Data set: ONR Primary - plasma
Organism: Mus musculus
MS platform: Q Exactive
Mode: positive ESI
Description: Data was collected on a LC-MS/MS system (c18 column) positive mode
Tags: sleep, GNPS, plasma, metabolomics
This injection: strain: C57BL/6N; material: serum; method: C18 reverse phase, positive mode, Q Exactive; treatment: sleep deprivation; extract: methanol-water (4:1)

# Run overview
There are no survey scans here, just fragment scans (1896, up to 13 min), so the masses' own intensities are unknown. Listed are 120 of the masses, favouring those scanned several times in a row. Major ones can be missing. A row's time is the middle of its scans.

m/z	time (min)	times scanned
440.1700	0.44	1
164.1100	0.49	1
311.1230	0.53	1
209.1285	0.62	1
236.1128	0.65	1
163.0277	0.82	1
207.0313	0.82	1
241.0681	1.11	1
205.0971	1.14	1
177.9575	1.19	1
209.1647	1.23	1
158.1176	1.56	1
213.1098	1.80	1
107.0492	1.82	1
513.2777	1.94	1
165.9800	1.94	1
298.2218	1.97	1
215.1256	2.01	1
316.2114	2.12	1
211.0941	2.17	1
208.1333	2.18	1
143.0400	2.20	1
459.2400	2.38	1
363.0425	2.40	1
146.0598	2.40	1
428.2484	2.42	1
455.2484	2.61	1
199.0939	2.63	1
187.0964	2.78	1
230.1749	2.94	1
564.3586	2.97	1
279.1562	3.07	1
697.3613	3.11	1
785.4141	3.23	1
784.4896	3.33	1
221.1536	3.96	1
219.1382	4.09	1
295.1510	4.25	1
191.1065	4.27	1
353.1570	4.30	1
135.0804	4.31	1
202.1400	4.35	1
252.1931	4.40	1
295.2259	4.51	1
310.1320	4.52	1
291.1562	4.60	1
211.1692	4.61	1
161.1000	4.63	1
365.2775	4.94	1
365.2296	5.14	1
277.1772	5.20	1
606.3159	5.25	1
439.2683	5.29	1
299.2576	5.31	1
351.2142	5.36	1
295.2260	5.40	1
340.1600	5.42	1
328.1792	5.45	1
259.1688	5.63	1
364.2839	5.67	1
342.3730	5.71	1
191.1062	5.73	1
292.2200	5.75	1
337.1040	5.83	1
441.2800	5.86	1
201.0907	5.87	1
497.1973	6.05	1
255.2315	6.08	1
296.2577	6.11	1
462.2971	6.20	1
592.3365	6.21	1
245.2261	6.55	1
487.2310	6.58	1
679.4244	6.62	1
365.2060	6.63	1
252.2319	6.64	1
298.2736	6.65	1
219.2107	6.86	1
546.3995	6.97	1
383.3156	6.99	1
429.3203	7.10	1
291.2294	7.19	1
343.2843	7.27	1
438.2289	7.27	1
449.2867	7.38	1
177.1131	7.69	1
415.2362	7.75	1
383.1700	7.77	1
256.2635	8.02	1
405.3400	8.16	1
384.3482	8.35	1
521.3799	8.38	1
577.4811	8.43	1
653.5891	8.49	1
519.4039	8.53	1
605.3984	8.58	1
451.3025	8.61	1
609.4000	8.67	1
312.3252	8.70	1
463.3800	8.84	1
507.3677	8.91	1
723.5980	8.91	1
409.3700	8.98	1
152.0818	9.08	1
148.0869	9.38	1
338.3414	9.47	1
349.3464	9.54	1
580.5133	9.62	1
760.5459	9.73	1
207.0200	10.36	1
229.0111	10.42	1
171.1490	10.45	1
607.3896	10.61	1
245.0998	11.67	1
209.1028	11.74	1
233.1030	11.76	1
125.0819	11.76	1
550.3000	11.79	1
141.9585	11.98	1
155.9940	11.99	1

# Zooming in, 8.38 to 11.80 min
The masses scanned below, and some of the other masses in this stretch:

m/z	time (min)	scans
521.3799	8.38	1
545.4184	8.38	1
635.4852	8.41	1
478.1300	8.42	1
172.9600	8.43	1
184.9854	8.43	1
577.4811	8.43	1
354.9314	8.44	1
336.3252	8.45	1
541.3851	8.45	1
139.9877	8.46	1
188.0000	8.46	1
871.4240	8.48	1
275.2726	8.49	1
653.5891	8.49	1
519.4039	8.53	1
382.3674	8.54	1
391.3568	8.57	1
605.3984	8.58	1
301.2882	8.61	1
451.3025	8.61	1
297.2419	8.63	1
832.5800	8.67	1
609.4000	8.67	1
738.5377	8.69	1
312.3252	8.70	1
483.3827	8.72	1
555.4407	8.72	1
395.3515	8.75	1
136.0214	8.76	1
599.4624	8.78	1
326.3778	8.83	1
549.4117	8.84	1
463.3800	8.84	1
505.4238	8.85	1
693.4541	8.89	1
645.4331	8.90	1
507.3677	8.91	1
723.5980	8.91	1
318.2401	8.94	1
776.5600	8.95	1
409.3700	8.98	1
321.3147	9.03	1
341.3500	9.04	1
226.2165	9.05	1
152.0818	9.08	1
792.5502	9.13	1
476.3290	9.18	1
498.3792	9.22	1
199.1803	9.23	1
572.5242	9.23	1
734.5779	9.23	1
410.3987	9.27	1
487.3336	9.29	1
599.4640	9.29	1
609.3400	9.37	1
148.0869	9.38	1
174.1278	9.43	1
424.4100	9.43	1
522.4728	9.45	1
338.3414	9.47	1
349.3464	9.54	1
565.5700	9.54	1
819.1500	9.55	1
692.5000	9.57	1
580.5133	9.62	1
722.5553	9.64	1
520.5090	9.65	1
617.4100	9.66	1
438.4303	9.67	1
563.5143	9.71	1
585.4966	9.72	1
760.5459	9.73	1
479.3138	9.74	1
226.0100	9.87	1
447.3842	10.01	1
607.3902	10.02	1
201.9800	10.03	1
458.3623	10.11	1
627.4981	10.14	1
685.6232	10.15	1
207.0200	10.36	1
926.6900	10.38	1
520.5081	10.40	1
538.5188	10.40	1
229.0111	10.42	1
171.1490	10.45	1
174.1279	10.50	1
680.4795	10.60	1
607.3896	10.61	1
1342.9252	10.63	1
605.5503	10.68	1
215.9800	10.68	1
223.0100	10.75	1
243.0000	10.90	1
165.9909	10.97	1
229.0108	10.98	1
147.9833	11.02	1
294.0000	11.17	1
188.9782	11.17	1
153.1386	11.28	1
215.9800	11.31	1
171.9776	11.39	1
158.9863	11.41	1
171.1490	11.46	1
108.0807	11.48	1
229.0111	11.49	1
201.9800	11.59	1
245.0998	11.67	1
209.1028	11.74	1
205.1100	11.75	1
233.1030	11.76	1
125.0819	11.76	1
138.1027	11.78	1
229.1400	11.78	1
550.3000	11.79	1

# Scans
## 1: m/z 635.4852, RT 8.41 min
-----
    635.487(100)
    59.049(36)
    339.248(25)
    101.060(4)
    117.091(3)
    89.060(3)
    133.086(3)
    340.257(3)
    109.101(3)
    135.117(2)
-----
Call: Tentative composition C36H68NaO7+. Confidence 0.53.
Fragment ions:
635.487: C36H68NaO7+ precursor
135.117: C10H15+
117.091: C6H13O2+
109.101: C8H13+
101.060: C5H9O2+
59.049: C3H7O+

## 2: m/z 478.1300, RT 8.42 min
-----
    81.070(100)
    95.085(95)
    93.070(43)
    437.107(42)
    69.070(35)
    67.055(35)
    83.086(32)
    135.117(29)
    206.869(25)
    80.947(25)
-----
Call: By mass alone: 135.117 C10H15+, 95.085 C7H11+, 93.070 C7H9+, 83.086 C6H11+, 81.070 C6H9+, 69.070 C5H9+, 67.055 C5H7+. Candidate ion formulas, none certain: C17H24N3O13+, score 0.19. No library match.

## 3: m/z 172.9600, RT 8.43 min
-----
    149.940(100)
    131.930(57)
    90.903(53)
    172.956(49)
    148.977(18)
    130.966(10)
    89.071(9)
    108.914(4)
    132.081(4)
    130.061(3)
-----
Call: Likely inorganic or metal-containing ion. Confidence 0.80.

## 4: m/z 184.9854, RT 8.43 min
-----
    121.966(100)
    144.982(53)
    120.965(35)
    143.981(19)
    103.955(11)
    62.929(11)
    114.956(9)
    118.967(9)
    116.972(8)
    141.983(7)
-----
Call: Likely inorganic or metal-containing ion. Confidence 0.80.

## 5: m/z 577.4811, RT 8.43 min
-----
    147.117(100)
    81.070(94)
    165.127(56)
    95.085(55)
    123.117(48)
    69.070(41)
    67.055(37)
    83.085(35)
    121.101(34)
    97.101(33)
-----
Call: Tentative composition C36H65O5+. The call may need more than this one scan. Confidence 0.60.
Fragment ions:
165.127: C11H17O+
147.117: C11H15+
123.117: C9H15+
121.101: C9H13+
97.101: C7H13+
95.085: C7H11+
83.085: C6H11+
81.070: C6H9+
69.070: C5H9+
67.055: C5H7+

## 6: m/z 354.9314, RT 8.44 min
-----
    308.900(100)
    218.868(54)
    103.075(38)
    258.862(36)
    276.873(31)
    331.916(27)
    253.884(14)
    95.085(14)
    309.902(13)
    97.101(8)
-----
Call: Likely inorganic or metal-containing ion. Confidence 0.80.

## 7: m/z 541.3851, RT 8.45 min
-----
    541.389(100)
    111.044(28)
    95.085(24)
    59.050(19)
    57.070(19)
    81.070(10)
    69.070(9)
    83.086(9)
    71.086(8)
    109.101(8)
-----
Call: By mass alone: 111.044 C6H7O2+, 109.101 C8H13+, 95.085 C7H11+, 83.086 C6H11+, 81.070 C6H9+, 71.086 C5H11+, 69.070 C5H9+, 59.050 C3H7O+, 57.070 C4H9+. Candidate ion formulas, none certain: C27H58O8P+, score 0.34; C29H53N2O7+, score 0.25. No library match.

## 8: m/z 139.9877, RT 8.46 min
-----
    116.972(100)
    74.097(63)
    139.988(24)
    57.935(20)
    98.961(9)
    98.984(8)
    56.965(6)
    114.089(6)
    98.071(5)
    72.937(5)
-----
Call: Likely inorganic or metal-containing ion. This scan alone may not settle the call. Confidence 0.78.

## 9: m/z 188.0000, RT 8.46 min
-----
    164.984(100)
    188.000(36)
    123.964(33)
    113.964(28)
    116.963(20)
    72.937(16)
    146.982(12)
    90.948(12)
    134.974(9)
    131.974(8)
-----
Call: Likely inorganic or metal-containing ion. Confidence 0.80.

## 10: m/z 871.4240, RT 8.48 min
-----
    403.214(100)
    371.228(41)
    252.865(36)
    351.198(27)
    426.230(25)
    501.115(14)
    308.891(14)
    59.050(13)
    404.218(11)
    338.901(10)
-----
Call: By mass alone: 59.050 C3H7O+. No formula scored well. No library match.

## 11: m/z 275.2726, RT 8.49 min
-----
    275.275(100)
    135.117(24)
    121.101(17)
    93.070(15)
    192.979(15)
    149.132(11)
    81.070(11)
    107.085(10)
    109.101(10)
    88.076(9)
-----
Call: Tentative composition C20H35+. Confidence 0.76.
Fragment ions:
275.275: C20H35+ precursor
149.132: C11H17+
135.117: C10H15+
121.101: C9H13+
109.101: C8H13+
107.085: C8H11+
93.070: C7H9+
81.070: C6H9+

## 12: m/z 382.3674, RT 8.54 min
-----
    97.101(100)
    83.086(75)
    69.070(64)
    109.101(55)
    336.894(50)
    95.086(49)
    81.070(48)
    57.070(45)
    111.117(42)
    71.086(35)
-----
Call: Likely formula C24H44O2 ([M+NH4]+, ion C24H48NO2+). Confidence 0.79.
Fragment ions:
111.117: C8H15+
109.101: C8H13+
97.101: C7H13+
95.086: C7H11+
83.086: C6H11+
81.070: C6H9+
71.086: C5H11+
69.070: C5H9+
57.070: C4H9+

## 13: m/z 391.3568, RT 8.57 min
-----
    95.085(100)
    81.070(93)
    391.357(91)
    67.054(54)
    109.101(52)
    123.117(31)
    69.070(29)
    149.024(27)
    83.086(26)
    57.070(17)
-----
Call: Composition C26H47O2+; not identified further. Confidence 0.98. Likely class: Fatty Acyls.
Fragment ions:
391.357: C26H47O2+ precursor
123.117: C9H15+
109.101: C8H13+
95.085: C7H11+
83.086: C6H11+
81.070: C6H9+
69.070: C5H9+
67.054: C5H7+
57.070: C4H9+

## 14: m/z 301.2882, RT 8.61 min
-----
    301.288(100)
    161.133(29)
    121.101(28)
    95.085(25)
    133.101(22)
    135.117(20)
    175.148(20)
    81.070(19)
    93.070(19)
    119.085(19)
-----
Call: Composition C22H37+; not identified further. Confidence 0.97.
Fragment ions:
301.288: C22H37+ precursor
175.148: C13H19+
161.133: C12H17+
135.117: C10H15+
133.101: C10H13+
121.101: C9H13+
119.085: C9H11+
95.085: C7H11+
93.070: C7H9+
81.070: C6H9+

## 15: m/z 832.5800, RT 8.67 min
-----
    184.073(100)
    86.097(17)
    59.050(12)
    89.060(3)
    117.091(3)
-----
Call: Likely formula C48H82NO8P ([M+H]+, ion C48H83NO8P+). Confidence 0.96. Likely class: Glycerophospholipids.
Fragment ions:
184.073: C5H15NO4P+
86.097: C5H12N+
59.050: C3H7O+

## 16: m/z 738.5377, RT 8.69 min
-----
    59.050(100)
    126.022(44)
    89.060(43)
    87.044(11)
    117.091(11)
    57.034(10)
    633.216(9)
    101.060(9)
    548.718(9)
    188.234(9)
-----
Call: By mass alone: 117.091 C6H13O2+, 101.060 C5H9O2+, 89.060 C4H9O2+, 87.044 C4H7O2+, 59.050 C3H7O+, 57.034 C3H5O+. Possible markers: 89.060 (polyethylene glycol unit). No formula scored well. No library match.

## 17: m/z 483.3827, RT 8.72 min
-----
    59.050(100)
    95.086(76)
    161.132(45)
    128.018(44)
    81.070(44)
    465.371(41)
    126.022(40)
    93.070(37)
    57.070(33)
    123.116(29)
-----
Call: Composition C32H51O3+; not identified further. Confidence 0.98.
Fragment ions:
465.371: C32H49O2+
161.132: C12H17+
123.116: C9H15+
95.086: C7H11+
93.070: C7H9+
81.070: C6H9+
59.050: C3H7O+
57.070: C4H9+

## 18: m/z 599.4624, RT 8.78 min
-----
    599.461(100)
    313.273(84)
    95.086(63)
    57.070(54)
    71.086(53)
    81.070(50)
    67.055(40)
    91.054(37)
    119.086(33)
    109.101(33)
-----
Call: Best formula C33H62N2O7 as [M+H]+; not identified further.
Fragment ions:
599.461: C33H63N2O7+ precursor
313.273: C19H37O3+
119.086: C9H11+
109.101: C8H13+
95.086: C7H11+
91.054: C7H7+
81.070: C6H9+
71.086: C5H11+
67.055: C5H7+
57.070: C4H9+

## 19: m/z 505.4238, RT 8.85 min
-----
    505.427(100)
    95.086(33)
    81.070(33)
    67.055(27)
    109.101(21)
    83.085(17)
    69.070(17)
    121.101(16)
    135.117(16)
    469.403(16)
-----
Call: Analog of Panaxadiol (CC1(C)CCCC(C)(C2CCC3(C)C2C(O)CC2C4(C)CCC(O)C(C)(C)C4CCC23C)O1); mass difference +44.0262, +C2H4O. Ion C32H57O4+, neutral C32H56O4. The link is tentative.
Fragment ions:
505.427: C32H57O4+ precursor
469.403: C32H53O2+
135.117: C10H15+
121.101: C9H13+
109.101: C8H13+
95.086: C7H11+
83.085: C6H11+
81.070: C6H9+
69.070: C5H9+
67.055: C5H7+

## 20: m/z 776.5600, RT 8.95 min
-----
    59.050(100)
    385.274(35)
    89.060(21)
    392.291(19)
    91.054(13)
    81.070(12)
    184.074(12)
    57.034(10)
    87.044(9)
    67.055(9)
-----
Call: By mass alone: 91.054 C7H7+, 89.060 C4H9O2+, 87.044 C4H7O2+, 81.070 C6H9+, 67.055 C5H7+, 59.050 C3H7O+, 57.034 C3H5O+. Possible markers: 89.060 (polyethylene glycol unit). No formula scored well. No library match.

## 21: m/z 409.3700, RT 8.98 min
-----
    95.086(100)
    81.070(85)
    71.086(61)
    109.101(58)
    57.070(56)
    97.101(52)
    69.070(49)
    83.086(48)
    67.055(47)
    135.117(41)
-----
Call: By mass alone: 135.117 C10H15+, 109.101 C8H13+, 97.101 C7H13+, 95.086 C7H11+, 83.086 C6H11+, 81.070 C6H9+, 71.086 C5H11+, 69.070 C5H9+, 67.055 C5H7+, 57.070 C4H9+. No formula scored well. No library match.

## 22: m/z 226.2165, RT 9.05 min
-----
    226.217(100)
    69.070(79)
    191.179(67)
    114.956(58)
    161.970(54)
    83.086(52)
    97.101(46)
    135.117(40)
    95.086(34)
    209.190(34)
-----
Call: Composition C14H28NO+; not identified further. Confidence 1.00. Likely class: Fatty Acyls.
Fragment ions:
226.217: C14H28NO+ precursor
209.190: C14H25O+
191.179: C14H23+
97.101: C7H13+
95.086: C7H11+
83.086: C6H11+
69.070: C5H9+

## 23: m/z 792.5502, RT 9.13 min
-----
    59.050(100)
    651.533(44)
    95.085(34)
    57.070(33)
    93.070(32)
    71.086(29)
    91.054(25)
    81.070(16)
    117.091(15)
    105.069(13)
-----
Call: Lipid: PE 40:6 (C45H78NO8P, [M+H]+).
Fragment ions:
117.091: C6H13O2+
105.069: C8H9+
95.085: C7H11+
93.070: C7H9+
91.054: C7H7+
81.070: C6H9+
71.086: C5H11+
59.050: C3H7O+
57.070: C4H9+

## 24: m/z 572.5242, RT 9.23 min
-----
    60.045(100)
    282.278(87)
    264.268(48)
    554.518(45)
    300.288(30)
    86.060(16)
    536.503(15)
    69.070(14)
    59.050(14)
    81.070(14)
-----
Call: Likely formula C34H69NO5 ([M+H]+, ion C34H70NO5+). Confidence 0.98. Likely class: Sphingolipids.
Fragment ions:
536.503: C34H66NO3+
282.278: C18H36NO+
264.268: C18H34N+
86.060: C4H8NO+
81.070: C6H9+
69.070: C5H9+
60.045: C2H6NO+
59.050: C3H7O+

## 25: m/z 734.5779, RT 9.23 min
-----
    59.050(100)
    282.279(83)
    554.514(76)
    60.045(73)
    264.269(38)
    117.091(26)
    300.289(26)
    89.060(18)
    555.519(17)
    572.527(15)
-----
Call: Likely formula C40H79NO10 ([M+H]+, ion C40H80NO10+). Confidence 0.94.
Fragment ions:
572.527: C34H70NO5+
554.514: C34H68NO4+
300.289: C18H38NO2+
282.279: C18H36NO+
264.269: C18H34N+
117.091: C6H13O2+
60.045: C2H6NO+
59.050: C3H7O+

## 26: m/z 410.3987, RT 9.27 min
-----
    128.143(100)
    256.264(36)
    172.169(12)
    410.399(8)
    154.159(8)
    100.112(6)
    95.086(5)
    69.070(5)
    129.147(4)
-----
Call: Composition C26H52NO2+; not identified further. Confidence 0.95.
Fragment ions:
410.399: C26H52NO2+ precursor
256.264: C16H34NO+
172.169: C10H22NO+
154.159: C10H20N+
128.143: C8H18N+
100.112: C6H14N+
95.086: C7H11+
69.070: C5H9+

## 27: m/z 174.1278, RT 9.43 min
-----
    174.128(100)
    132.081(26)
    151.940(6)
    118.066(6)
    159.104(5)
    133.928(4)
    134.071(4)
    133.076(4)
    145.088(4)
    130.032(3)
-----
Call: Likely formula C12H15N ([M+H]+, ion C12H16N+). Confidence 0.91.
Possible structures for C12H15N [M+H]+ (probability):
2,2,4-Trimethyl-1,2-dihydroquinoline, CC1=CC(C)(C)Nc2ccccc21: 28%
something else: 72%
Fragment ions:
174.128: C12H16N+ precursor
159.104: C11H13N+•
145.088: C10H11N+•
132.081: C9H10N+
118.066: C8H8N+

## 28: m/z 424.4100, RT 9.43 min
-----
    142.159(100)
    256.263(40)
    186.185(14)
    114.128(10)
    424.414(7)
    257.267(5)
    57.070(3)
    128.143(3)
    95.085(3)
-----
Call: By mass alone: 142.159 C9H20N+, 114.128 C7H16N+. No formula scored well. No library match.

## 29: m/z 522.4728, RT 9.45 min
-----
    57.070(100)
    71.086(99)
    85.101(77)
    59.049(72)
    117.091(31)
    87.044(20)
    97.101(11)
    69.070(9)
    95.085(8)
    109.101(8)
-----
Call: Likely formula C29H60O6 ([M+NH4]+, ion C29H64NO6+). Confidence 0.90. Likely class: Organooxygen compounds.
Possible structures for C29H60O6 [M+NH4]+ (probability):
CCCCCCCCCCCCCCOCC(C)OCC(C)OCC(C)OCC(C)OCC(C)O (in silico): 15%
something else: 85%
Fragment ions:
117.091: C6H13O2+
109.101: C8H13+
97.101: C7H13+
95.085: C7H11+
87.044: C4H7O2+
85.101: C6H13+
71.086: C5H11+
69.070: C5H9+
59.049: C3H7O+
57.070: C4H9+

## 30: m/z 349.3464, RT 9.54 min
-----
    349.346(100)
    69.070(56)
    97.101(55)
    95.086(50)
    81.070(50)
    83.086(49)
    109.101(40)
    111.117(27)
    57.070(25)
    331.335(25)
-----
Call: Composition C24H45O+; not identified further. Confidence 1.00.
Fragment ions:
349.346: C24H45O+ precursor
331.335: C24H43+
111.117: C8H15+
109.101: C8H13+
97.101: C7H13+
95.086: C7H11+
83.086: C6H11+
81.070: C6H9+
69.070: C5H9+
57.070: C4H9+

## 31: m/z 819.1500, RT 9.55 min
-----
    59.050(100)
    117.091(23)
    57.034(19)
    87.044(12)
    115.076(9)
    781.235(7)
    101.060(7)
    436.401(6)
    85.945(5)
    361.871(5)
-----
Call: By mass alone: 117.091 C6H13O2+, 115.076 C6H11O2+, 101.060 C5H9O2+, 87.044 C4H7O2+, 59.050 C3H7O+, 57.034 C3H5O+. No formula scored well. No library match.

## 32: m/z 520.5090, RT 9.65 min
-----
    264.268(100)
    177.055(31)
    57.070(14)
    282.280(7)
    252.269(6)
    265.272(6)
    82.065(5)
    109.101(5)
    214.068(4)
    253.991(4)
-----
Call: Lipid: Cer 18:1;O2/16:0 (C34H67NO3, [M+H-H2O]+).
Fragment ions:
282.280: C18H36NO+
264.268: C18H34N+
252.269: C17H34N+
109.101: C8H13+
82.065: C5H8N+
57.070: C4H9+

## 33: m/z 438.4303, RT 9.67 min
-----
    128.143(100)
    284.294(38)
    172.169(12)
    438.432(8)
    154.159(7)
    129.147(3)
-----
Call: Tentative composition C28H56NO2+. Confidence 0.80.
Fragment ions:
438.432: C28H56NO2+ precursor
284.294: C18H38NO+
172.169: C10H22NO+
154.159: C10H20N+
128.143: C8H18N+

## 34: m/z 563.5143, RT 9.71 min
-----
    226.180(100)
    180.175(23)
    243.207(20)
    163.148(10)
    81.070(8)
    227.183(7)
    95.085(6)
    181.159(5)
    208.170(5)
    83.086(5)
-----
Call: Tentative composition C35H67N2O3+. Confidence 0.65.
Possible structures for C35H66N2O3 [M+H]+ (probability):
CCCCCCCCC=CCCCCCCCCCCCC(=O)NC(=O)CCCCCCCCCCCC(N)=O (in silico): 18%
something else: 82%
Fragment ions:
243.207: C13H27N2O2+
226.180: C13H24NO2+
208.170: C13H22NO+
181.159: C12H21O+
180.175: C12H22N+
163.148: C12H19+
95.085: C7H11+
83.086: C6H11+
81.070: C6H9+

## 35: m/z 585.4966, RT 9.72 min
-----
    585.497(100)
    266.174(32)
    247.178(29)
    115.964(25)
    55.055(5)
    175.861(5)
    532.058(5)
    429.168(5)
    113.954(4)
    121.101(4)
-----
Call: By mass alone: 121.101 C9H13+, 55.055 C4H7+. No formula scored well. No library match.

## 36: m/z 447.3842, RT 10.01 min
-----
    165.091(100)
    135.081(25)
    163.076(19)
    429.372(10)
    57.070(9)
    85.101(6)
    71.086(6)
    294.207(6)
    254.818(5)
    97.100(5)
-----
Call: Composition C29H51O3+; not identified further. Confidence 1.00. Likely class: Prenol lipids.
Fragment ions:
429.372: C29H49O2+
165.091: C10H13O2+
163.076: C10H11O2+
135.081: C9H11O+
97.100: C7H13+
85.101: C6H13+
71.086: C5H11+
57.070: C4H9+

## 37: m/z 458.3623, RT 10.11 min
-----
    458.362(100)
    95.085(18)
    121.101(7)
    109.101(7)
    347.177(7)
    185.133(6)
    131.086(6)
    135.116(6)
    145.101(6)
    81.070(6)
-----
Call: Composition C29H48NO3+; not identified further. Confidence 0.94.
Fragment ions:
458.362: C29H48NO3+ precursor
185.133: C14H17+
145.101: C11H13+
135.116: C10H15+
131.086: C10H11+
121.101: C9H13+
109.101: C8H13+
95.085: C7H11+
81.070: C6H9+

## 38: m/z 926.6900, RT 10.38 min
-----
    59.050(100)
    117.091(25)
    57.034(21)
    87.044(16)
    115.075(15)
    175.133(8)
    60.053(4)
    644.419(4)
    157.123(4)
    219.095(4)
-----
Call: By mass alone: 117.091 C6H13O2+, 115.075 C6H11O2+, 87.044 C4H7O2+, 59.050 C3H7O+, 57.034 C3H5O+. No formula scored well. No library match.

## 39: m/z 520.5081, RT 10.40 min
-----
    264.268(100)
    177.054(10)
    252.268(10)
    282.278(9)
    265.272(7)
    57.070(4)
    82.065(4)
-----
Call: Cer 18:1;O2/16:0, C34H67NO3, [M+H-H2O]+; ceramide by its class-specific fragments.
Fragment ions:
282.278: C18H36NO+
264.268: C18H34N+
252.268: C17H34N+
82.065: C5H8N+
57.070: C4H9+

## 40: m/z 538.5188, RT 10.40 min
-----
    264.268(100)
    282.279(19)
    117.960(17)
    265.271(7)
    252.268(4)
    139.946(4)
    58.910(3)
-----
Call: ceramide; Cer 18:1;O2/16:0; C34H67NO3; [M+H]+.
Fragment ions:
282.279: C18H36NO+
264.268: C18H34N+
252.268: C17H34N+

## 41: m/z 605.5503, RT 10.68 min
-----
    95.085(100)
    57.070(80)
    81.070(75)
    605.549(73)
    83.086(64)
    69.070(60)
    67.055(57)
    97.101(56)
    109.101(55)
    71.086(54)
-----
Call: Likely formula C39H74O5 ([M+H-H2O]+, ion C39H73O4+). Confidence 0.94. Likely class: Glycerolipids.
Fragment ions:
605.549: C39H73O4+ precursor
109.101: C8H13+
97.101: C7H13+
95.085: C7H11+
83.086: C6H11+
81.070: C6H9+
71.086: C5H11+
69.070: C5H9+
67.055: C5H7+
57.070: C4H9+

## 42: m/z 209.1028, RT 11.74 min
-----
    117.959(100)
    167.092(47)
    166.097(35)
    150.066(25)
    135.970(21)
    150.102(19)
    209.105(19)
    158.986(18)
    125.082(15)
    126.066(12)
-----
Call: Composition C9H13N4O2+; not identified further. Confidence 0.99.
Possible structures for C9H12N4O2 [M+H]+ (probability):
N-(2-acetamido-6-methylpyrimidin-4-yl)acetamide, CC(=O)Nc1cc(C)nc(NC(C)=O)n1: 10%
something else: 90%
Fragment ions:
209.105: C9H13N4O2+ precursor
167.092: C7H11N4O+
166.097: C8H12N3O+
150.102: C8H12N3+
150.066: C7H8N3O+
126.066: C5H8N3O+
125.082: C5H9N4+

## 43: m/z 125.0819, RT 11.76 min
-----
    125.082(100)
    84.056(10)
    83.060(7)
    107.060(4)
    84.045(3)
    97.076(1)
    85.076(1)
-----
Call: Composition C5H9N4+; not identified further. Confidence 1.00.
Fragment ions:
125.082: C5H9N4+ precursor
85.076: C4H9N2+
84.056: C3H6N3+
83.060: C4H7N2+

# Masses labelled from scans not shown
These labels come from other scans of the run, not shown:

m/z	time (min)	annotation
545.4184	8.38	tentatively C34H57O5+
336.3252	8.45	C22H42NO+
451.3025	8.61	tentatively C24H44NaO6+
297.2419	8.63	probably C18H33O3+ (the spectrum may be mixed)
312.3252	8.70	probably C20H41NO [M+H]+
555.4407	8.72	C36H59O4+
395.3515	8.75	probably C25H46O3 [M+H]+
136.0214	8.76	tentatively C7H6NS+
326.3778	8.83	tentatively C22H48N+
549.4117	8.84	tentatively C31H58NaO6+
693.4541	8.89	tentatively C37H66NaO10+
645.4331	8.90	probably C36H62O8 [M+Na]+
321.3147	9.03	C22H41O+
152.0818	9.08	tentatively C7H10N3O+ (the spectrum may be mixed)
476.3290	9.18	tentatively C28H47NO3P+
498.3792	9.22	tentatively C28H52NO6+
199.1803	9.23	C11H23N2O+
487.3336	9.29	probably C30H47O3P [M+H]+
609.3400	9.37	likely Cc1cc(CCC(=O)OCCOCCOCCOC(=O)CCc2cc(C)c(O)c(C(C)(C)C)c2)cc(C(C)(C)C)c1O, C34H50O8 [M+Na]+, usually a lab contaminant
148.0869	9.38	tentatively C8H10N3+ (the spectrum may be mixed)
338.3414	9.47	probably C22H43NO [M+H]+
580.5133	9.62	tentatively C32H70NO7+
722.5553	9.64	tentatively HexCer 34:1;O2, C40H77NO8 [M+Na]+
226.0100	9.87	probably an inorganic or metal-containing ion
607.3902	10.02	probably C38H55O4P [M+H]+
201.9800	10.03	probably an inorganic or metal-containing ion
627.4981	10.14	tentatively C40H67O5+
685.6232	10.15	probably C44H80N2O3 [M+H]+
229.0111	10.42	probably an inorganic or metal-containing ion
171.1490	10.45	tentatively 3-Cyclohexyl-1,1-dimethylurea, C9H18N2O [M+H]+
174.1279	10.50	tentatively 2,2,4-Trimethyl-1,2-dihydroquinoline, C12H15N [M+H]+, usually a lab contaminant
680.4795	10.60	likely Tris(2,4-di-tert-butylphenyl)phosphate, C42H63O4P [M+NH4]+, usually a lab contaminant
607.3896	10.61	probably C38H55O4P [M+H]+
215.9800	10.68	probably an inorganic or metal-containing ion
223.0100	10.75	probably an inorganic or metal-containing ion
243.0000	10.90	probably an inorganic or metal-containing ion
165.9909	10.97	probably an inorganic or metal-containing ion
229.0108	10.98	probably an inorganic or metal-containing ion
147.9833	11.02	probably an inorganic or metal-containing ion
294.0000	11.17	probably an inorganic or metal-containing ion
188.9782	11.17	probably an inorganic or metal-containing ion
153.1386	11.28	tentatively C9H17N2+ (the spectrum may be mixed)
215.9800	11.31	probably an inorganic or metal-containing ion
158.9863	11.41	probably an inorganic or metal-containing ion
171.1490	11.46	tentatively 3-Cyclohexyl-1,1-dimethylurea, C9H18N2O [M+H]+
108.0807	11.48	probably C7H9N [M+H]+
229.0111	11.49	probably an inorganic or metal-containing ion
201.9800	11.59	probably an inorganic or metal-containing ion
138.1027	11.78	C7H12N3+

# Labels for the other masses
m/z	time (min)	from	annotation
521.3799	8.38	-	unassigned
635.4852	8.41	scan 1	tentatively C36H68NaO7+
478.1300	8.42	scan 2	unassigned
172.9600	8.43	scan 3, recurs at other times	probably an inorganic or metal-containing ion (perhaps background, or a peak's tail)
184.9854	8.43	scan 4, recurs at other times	probably an inorganic or metal-containing ion (perhaps background, or a peak's tail)
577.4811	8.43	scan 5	tentatively C36H65O5+
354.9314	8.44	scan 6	probably an inorganic or metal-containing ion
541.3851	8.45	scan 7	unassigned
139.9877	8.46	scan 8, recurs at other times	probably an inorganic or metal-containing ion (perhaps background, or a peak's tail)
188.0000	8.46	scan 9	probably an inorganic or metal-containing ion
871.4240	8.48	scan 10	unassigned
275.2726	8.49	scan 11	tentatively C20H35+
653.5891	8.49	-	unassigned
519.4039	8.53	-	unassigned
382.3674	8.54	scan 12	probably C24H44O2 [M+NH4]+
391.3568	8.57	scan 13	C26H47O2+
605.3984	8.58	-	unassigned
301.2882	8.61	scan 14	C22H37+
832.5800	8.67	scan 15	probably C48H82NO8P [M+H]+
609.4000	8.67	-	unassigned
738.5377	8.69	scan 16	unassigned
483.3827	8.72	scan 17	C32H51O3+
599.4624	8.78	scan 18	probably C33H62N2O7 [M+H]+
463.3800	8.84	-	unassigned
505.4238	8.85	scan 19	C32H57O4+
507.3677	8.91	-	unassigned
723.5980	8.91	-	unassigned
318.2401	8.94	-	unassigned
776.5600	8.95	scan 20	unassigned
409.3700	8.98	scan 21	unassigned
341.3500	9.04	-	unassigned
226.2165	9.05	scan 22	C14H28NO+
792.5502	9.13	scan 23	PE 40:6, C45H78NO8P [M+H]+
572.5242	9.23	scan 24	probably C34H69NO5 [M+H]+
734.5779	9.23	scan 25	probably C40H79NO10 [M+H]+
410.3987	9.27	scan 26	C26H52NO2+
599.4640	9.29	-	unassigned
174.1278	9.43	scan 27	probably C12H15N [M+H]+
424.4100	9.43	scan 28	unassigned
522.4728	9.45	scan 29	probably C29H60O6 [M+NH4]+
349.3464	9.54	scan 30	C24H45O+
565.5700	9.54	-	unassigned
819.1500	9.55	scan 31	unassigned
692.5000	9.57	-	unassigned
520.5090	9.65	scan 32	Cer 18:1;O2/16:0, C34H67NO3 [M+H-H2O]+
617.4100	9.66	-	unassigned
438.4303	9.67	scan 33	tentatively C28H56NO2+
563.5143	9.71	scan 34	tentatively C35H67N2O3+
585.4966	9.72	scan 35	unassigned
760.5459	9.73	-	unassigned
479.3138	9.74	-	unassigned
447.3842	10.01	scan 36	C29H51O3+
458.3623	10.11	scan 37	C29H48NO3+
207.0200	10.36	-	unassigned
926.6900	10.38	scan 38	unassigned
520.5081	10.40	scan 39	Cer 18:1;O2/16:0, C34H67NO3 [M+H-H2O]+
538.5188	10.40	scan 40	Cer 18:1;O2/16:0, C34H67NO3 [M+H]+
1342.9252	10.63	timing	probably [2M+NH4]+ of the molecule that gives 680.4795 (likely Tris(2,4-di-tert-butylphenyl)phosphate), usually a lab contaminant
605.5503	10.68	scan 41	probably C39H74O5 [M+H-H2O]+
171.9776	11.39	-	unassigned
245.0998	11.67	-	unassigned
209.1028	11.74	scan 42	C9H13N4O2+
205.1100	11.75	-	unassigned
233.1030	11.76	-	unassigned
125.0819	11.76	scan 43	C5H9N4+
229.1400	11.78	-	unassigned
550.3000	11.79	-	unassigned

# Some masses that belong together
- At 10.60 min, 2 masses probably come from one molecule, likely Tris(2,4-di-tert-butylphenyl)phosphate (C42H63O4P), usually a lab contaminant: 680.4795 [M+NH4]+ and 1342.9252 [2M+NH4]+.